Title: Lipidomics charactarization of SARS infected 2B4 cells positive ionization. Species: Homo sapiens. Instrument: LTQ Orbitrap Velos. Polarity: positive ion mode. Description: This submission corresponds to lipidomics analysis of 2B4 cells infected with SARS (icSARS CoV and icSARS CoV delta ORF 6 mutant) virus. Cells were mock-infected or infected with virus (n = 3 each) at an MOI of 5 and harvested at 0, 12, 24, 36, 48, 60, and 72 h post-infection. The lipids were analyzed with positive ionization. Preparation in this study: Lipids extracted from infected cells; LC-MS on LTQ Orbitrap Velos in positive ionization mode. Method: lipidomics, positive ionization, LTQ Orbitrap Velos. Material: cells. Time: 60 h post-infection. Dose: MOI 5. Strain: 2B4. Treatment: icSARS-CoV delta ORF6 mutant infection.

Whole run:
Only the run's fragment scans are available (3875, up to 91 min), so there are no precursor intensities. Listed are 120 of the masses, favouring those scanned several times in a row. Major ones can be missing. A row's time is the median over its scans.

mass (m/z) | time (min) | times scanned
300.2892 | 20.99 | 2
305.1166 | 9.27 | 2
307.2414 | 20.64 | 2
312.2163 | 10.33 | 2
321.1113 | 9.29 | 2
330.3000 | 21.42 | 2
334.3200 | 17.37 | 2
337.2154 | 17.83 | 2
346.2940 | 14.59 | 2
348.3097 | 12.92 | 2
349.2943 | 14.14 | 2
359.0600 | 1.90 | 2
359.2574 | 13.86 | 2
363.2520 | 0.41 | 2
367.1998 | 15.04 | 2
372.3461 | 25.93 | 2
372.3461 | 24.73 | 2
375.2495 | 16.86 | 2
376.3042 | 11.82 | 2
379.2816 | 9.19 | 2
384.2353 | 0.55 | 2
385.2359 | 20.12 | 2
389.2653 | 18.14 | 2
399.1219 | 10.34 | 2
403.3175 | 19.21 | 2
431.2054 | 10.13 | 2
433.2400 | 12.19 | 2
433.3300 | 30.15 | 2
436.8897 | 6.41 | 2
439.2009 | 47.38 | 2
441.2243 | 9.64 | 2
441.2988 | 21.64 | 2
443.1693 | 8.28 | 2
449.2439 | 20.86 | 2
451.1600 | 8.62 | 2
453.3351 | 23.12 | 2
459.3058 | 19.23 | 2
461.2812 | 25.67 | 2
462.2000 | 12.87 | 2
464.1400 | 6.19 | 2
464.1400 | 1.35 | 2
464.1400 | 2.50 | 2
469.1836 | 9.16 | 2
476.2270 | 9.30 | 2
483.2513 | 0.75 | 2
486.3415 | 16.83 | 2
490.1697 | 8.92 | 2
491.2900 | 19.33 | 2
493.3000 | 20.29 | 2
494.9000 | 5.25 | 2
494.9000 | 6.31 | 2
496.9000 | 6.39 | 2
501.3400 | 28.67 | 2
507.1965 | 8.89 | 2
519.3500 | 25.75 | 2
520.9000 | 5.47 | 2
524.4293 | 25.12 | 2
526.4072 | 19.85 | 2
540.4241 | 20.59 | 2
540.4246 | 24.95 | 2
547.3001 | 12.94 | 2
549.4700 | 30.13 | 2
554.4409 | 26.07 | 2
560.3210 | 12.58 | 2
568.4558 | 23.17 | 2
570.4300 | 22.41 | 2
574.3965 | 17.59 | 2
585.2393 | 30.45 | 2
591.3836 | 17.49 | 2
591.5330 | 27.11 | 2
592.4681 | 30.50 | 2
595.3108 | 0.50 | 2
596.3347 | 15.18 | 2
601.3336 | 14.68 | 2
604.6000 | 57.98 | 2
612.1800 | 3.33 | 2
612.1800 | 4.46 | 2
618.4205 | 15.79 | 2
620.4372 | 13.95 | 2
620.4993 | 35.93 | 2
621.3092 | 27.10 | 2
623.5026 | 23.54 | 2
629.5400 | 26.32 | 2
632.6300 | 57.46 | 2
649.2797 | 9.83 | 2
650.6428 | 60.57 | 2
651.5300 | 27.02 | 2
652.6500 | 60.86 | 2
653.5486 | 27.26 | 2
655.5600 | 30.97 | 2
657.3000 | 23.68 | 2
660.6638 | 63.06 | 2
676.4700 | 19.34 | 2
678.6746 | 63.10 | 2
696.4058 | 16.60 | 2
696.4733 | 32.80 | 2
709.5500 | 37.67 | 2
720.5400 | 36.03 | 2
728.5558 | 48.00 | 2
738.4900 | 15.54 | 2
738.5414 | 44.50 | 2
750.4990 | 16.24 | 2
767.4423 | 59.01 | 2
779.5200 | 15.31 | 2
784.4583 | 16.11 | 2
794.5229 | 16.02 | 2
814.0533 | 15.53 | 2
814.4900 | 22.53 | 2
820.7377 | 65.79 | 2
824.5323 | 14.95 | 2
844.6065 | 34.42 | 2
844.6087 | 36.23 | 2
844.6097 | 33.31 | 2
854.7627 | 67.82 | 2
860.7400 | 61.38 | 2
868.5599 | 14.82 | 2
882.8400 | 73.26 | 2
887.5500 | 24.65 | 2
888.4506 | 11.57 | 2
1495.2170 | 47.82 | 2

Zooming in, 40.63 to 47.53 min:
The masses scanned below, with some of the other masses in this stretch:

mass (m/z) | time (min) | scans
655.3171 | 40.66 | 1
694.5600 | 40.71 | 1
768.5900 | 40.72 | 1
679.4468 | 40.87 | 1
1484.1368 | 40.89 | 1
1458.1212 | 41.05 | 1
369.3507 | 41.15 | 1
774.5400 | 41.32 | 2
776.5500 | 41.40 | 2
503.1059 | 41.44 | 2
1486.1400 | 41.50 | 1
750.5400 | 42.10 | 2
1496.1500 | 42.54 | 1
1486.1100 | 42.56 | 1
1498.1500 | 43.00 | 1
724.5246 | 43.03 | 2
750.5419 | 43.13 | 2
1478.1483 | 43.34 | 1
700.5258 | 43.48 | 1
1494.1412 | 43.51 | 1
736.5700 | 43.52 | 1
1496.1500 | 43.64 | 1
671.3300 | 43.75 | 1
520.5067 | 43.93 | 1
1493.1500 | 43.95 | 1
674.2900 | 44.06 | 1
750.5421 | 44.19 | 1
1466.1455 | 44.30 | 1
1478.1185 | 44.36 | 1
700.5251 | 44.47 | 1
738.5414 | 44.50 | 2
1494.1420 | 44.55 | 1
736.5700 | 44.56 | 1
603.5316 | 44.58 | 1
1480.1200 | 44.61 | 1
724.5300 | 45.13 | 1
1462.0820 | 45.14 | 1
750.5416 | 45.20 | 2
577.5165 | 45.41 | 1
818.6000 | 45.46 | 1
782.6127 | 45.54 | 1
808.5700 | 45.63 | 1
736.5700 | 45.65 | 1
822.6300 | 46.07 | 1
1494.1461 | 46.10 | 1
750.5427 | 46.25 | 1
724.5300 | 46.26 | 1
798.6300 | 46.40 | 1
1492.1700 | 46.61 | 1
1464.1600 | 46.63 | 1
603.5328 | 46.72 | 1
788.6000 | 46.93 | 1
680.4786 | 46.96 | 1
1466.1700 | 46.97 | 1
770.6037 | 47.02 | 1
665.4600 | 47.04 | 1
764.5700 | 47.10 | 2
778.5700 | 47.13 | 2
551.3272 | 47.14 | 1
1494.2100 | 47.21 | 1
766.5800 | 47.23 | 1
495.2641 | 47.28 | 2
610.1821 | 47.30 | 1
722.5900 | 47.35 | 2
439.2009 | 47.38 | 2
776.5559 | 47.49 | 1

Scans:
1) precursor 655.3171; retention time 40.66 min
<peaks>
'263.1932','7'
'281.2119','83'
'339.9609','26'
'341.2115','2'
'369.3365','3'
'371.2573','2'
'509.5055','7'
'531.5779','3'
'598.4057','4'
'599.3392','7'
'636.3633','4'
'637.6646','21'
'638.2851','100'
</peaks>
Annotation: Candidate ion formulas, none certain: C31H53NaO11P+, score 0.19.

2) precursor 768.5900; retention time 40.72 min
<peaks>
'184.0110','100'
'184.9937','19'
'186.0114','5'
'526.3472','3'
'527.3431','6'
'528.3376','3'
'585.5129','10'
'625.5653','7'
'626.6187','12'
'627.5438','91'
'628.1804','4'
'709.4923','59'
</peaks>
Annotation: Tentative composition C44H83NO7P+. Some main peaks are unassigned, so the spectrum may be mixed.

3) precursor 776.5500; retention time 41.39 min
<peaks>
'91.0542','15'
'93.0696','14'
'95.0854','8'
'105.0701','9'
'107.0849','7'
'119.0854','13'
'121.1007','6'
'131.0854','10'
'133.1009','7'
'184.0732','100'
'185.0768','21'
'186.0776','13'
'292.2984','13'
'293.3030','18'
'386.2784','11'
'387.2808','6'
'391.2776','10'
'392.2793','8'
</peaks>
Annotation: Fragments with one fitting formula: 133.1009 C10H13+, 131.0854 C10H11+, 121.1007 C9H13+, 119.0854 C9H11+, 107.0849 C8H11+, 105.0701 C8H9+, 95.0854 C7H11+, 93.0696 C7H9+, 91.0542 C7H7+.

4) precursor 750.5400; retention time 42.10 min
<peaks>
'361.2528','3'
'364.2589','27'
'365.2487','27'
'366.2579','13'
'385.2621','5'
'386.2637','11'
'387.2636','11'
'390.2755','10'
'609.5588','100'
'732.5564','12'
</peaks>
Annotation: Likely formula C43H76NO7P ([M+H]+, ion C43H77NO7P+). A better scan would help confirm this. Confidence 0.72.
Fragment ions: 364.2589 C18H39NO4P+; 365.2487 C25H33O2+; 387.2636 C21H40O4P+; 390.2755 C20H41NO4P+; 609.5588 C42H73O2+

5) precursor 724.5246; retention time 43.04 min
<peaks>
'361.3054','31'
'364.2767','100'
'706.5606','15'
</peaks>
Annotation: Tentative composition C41H75NO7P+. Confidence 0.83. Likely class: Glycerophospholipids. A better scan would help confirm this.

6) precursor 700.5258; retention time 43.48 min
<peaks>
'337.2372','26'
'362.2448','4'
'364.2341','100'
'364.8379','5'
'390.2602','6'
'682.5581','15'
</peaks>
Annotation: Tentative composition C39H75NO7P+.

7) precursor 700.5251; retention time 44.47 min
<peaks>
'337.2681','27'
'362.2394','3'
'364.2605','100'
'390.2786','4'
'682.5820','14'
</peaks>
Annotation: Tentative composition C39H75NO7P+. Confidence 0.86. Likely class: Glycerophospholipids.
Fragment ions: 364.2605 C18H39NO4P+; 390.2786 C20H41NO4P+

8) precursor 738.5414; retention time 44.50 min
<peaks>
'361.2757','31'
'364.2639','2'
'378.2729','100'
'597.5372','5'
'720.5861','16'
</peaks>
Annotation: Tentative composition C42H77NO7P+.

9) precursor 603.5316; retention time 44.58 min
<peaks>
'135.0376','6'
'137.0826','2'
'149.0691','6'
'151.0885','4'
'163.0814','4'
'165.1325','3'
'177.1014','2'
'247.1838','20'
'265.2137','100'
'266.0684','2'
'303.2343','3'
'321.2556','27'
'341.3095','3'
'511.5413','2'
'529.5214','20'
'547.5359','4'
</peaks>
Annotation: Tentative composition C39H71O4+. A better scan would help confirm this.

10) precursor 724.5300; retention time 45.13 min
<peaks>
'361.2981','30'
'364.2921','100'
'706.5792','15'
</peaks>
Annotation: Tentative composition C41H75NO7P+. A better scan would help confirm this.

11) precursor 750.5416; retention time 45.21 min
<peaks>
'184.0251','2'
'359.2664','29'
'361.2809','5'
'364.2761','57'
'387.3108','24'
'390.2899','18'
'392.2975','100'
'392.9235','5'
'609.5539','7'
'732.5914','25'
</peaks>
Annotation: Tentative composition C43H77NO7P+.

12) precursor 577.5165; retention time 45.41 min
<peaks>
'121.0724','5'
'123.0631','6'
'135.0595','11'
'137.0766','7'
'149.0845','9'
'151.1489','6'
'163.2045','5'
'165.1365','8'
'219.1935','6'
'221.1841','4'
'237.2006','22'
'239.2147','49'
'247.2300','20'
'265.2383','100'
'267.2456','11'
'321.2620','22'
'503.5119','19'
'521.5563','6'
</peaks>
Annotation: The ion is C37H69O4+. A better scan would help confirm this.

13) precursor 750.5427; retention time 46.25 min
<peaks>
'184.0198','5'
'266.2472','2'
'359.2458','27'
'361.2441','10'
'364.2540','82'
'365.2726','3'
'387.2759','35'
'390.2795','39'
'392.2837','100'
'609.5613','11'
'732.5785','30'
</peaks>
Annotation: Tentative composition C43H77NO7P+. Confidence 0.82. Likely class: Glycerophospholipids. A better scan would help confirm this.
Fragment ions: 359.2458 C22H33NO3+•; 390.2795 C27H36NO+; 609.5613 C42H73O2+

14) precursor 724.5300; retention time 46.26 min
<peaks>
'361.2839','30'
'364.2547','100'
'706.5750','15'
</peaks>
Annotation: Tentative composition C41H75NO7P+.

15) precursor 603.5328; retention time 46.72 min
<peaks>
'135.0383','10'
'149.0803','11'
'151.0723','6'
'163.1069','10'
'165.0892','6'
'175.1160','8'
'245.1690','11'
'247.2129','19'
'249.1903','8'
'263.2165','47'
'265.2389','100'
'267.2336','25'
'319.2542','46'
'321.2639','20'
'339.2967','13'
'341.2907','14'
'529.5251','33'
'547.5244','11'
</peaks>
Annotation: Tentative composition C39H71O4+. Some main peaks are unassigned, so the spectrum may be mixed.

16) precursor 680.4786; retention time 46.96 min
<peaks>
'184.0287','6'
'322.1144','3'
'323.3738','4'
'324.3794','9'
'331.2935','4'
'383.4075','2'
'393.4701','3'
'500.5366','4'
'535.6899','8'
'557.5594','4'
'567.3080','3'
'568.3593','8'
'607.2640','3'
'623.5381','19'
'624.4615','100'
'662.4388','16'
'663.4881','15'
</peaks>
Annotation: Tentative composition C42H67NO4P+. Another ion of the same compound would help confirm this.

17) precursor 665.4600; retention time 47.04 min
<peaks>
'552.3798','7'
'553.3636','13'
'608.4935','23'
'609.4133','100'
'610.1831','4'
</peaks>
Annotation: Tentative composition C42H64O4P+. What was isolated is the M+2 isotope of that ion.

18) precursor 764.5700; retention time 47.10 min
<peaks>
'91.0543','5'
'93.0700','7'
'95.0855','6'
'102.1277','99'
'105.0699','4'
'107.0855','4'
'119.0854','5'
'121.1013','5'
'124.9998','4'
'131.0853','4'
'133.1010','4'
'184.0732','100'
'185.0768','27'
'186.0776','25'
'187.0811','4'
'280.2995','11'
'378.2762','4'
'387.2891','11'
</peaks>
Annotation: Fragments with one fitting formula: 119.0854 C9H11+, 102.1277 C6H16N+, 95.0855 C7H11+, 93.0700 C7H9+, 91.0543 C7H7+.

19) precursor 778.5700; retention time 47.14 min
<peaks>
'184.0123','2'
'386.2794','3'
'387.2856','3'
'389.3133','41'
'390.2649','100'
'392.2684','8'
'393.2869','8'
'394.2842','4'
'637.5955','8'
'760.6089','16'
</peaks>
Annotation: The ion is C45H81NO7P+. Confidence 0.92. Likely class: Glycerophospholipids. A better scan would help confirm this.
Fragment ions: 390.2649 C23H36NO4+

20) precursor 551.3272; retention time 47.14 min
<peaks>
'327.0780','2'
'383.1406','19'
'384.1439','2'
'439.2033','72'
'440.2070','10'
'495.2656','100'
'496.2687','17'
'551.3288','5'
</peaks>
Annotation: Likely formula C34H47O4P ([M+H]+, ion C34H48O4P+). Confidence 0.74.
Fragment ions: 383.1406 C22H24O4P+; 439.2033 C26H32O4P+; 495.2656 C30H40O4P+; 551.3288 C34H48O4P+ precursor
Chance of each structure for C34H47O4P [M+H]+: bis(2,4-ditert-butylphenyl) phenyl phosphate, CC(C)(C)c1ccc(OP(=O)(Oc2ccccc2)Oc2ccc(C(C)(C)C)cc2C(C)(C)C)c(C(C)(C)C)c1 (15%); CC(C)(C)c1ccc(OP(=O)(Oc2ccc(C(C)(C)C)cc2)Oc2ccc(C(C)(C)C)cc2C(C)(C)C)cc1 (in silico) (3%); not listed (82%)

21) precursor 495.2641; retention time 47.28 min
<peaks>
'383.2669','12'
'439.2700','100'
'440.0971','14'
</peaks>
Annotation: The ion is C30H40O4P+. A better scan would help confirm this. Some main peaks are unassigned, so the spectrum may be mixed.

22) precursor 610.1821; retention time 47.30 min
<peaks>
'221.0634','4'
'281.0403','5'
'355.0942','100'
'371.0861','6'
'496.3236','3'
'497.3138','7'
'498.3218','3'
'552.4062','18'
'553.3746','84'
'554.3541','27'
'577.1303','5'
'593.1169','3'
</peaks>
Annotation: Reads as siloxane background ion. A better scan would help confirm this. Confidence 0.93.

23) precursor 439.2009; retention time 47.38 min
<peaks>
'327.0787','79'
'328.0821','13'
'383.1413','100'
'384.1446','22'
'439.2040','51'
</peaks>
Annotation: Likely formula C26H31O4P ([M+H]+, ion C26H32O4P+). Confidence 0.78.
Fragment ions: 327.0787 C18H16O4P+; 383.1413 C22H24O4P+; 439.2040 C26H32O4P+ precursor

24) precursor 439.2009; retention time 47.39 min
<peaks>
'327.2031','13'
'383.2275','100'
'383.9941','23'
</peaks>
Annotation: Tentative composition C26H32O4P+. A better scan would help confirm this. Some main peaks are unassigned, so the spectrum may be mixed.

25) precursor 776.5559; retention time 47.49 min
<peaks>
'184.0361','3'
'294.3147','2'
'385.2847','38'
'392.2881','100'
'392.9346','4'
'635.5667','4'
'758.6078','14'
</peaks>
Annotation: Tentative composition C45H79NO7P+. A better scan would help confirm this. Some main peaks are unassigned, so the spectrum may be mixed.

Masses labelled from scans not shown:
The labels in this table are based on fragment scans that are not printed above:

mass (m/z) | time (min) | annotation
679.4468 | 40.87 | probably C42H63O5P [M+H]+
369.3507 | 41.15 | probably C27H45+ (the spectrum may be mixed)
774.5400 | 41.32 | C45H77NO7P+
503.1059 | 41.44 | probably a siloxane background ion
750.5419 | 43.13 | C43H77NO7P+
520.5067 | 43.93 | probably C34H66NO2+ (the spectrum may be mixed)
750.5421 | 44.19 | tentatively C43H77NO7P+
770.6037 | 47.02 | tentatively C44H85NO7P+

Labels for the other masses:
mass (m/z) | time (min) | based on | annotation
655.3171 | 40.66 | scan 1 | unlabelled
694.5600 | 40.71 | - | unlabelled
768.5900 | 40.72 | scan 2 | tentatively C44H83NO7P+ (the spectrum may be mixed)
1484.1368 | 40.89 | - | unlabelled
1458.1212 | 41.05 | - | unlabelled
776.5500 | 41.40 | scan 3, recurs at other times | unlabelled (perhaps background, or a peak's tail)
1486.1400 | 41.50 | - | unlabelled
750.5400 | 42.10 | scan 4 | probably C43H76NO7P [M+H]+
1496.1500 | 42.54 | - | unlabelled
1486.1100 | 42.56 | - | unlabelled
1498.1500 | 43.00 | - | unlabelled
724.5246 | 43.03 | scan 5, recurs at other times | tentatively C41H75NO7P+ (perhaps background, or a peak's tail)
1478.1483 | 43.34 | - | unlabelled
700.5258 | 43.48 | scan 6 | tentatively C39H75NO7P+
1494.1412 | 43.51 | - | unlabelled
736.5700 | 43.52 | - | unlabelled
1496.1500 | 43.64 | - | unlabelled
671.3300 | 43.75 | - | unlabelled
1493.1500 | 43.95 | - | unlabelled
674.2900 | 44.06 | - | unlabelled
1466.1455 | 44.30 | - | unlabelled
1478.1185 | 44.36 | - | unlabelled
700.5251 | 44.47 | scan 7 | tentatively C39H75NO7P+
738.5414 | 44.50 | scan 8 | tentatively C42H77NO7P+
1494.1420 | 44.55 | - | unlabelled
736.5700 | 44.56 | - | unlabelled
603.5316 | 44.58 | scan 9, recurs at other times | tentatively C39H71O4+ (perhaps background, or a peak's tail)
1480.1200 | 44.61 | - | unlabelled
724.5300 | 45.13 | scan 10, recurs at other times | tentatively C41H75NO7P+ (perhaps background, or a peak's tail)
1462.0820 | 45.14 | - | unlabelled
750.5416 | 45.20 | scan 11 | tentatively C43H77NO7P+
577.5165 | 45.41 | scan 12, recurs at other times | probably C37H69O4+ (perhaps background, or a peak's tail)
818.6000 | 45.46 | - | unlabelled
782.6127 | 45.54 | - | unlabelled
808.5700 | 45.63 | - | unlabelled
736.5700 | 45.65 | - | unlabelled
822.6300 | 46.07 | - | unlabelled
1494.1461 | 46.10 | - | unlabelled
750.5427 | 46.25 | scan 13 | tentatively C43H77NO7P+
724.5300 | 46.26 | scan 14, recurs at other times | tentatively C41H75NO7P+ (perhaps background, or a peak's tail)
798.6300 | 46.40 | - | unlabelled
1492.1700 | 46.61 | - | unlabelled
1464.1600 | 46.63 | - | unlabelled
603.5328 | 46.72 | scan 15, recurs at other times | tentatively C39H71O4+ (the spectrum may be mixed) (perhaps background, or a peak's tail)
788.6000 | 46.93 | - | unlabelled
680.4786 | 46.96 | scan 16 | tentatively C42H67NO4P+
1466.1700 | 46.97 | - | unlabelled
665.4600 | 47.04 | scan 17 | perhaps an isotope peak of C42H64O4P+
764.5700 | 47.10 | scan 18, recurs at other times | unlabelled (perhaps background, or a peak's tail)
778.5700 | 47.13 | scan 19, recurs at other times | probably C45H81NO7P+ (perhaps background, or a peak's tail)
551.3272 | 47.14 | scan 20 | probably C34H47O4P [M+H]+
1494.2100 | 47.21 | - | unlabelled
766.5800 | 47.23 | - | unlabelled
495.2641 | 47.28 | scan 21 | probably C30H40O4P+ (the spectrum may be mixed)
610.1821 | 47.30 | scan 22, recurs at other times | probably a siloxane background ion (perhaps background, or a peak's tail)
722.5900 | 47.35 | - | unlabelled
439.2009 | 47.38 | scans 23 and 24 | probably C26H31O4P [M+H]+
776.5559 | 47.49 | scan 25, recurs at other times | tentatively C45H79NO7P+ (the spectrum may be mixed) (perhaps background, or a peak's tail)